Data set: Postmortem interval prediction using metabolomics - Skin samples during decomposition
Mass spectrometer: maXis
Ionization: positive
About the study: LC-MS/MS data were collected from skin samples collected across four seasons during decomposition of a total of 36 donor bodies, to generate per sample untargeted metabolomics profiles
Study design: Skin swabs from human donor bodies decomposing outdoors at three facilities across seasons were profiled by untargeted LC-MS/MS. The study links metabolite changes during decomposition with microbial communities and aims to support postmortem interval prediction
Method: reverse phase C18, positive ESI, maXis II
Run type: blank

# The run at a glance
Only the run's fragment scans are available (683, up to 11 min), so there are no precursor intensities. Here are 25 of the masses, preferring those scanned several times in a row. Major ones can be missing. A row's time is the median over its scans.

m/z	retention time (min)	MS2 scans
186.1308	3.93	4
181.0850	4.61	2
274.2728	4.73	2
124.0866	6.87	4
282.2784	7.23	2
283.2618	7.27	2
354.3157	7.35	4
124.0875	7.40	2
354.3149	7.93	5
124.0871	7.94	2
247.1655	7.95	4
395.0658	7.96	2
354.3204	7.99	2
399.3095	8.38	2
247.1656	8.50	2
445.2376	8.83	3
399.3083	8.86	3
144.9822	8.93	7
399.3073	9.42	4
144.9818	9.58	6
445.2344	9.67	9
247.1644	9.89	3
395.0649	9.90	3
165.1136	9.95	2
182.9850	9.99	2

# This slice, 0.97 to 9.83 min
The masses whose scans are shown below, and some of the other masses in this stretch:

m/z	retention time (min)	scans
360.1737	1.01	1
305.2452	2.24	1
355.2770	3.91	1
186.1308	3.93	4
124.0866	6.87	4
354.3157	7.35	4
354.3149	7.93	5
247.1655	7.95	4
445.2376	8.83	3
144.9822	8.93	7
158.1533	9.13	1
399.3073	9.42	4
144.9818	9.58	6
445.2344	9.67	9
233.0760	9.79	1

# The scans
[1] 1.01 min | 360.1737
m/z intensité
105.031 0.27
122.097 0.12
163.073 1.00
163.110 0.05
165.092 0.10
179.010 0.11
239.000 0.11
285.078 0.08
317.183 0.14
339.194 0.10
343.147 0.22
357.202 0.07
Losses from the precursor: NH3 to 343.147. By mass alone: 122.097 C8H12N+. Ranked ion formulas (unconfirmed): C15H26N3O7+ 0.22; C13H27N3NaO7+ 0.21.

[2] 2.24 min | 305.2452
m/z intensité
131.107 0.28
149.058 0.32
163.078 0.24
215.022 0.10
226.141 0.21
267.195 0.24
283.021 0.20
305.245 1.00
Best ion formula, uncertain: C18H34NaO2+. This ion alone may not settle the call.

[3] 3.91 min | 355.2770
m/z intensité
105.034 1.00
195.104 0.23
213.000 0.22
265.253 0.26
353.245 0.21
Ranked ion formulas (unconfirmed): C23H35N2O+ 0.09.

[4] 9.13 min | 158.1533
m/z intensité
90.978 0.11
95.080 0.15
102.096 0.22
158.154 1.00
Best ion formula, uncertain: C9H20NO+. This scan alone may not settle the call.

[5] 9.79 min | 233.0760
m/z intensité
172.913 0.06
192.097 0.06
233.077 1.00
Best ion formula, uncertain: C11H14NaO4+. This ion alone may not settle the call.

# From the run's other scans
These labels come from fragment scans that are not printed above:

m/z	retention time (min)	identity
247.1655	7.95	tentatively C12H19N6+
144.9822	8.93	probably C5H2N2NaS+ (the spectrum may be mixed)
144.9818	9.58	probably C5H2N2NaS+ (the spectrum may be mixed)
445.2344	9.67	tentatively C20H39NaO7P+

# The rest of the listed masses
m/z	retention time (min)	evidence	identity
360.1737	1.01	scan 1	no label
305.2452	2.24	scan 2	tentatively C18H34NaO2+
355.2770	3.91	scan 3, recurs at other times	no label (perhaps background, or a peak's tail)
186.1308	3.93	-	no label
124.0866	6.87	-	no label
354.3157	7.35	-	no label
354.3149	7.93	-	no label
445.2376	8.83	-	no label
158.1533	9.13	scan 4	tentatively C9H20NO+
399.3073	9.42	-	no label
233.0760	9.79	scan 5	tentatively C11H14NaO4+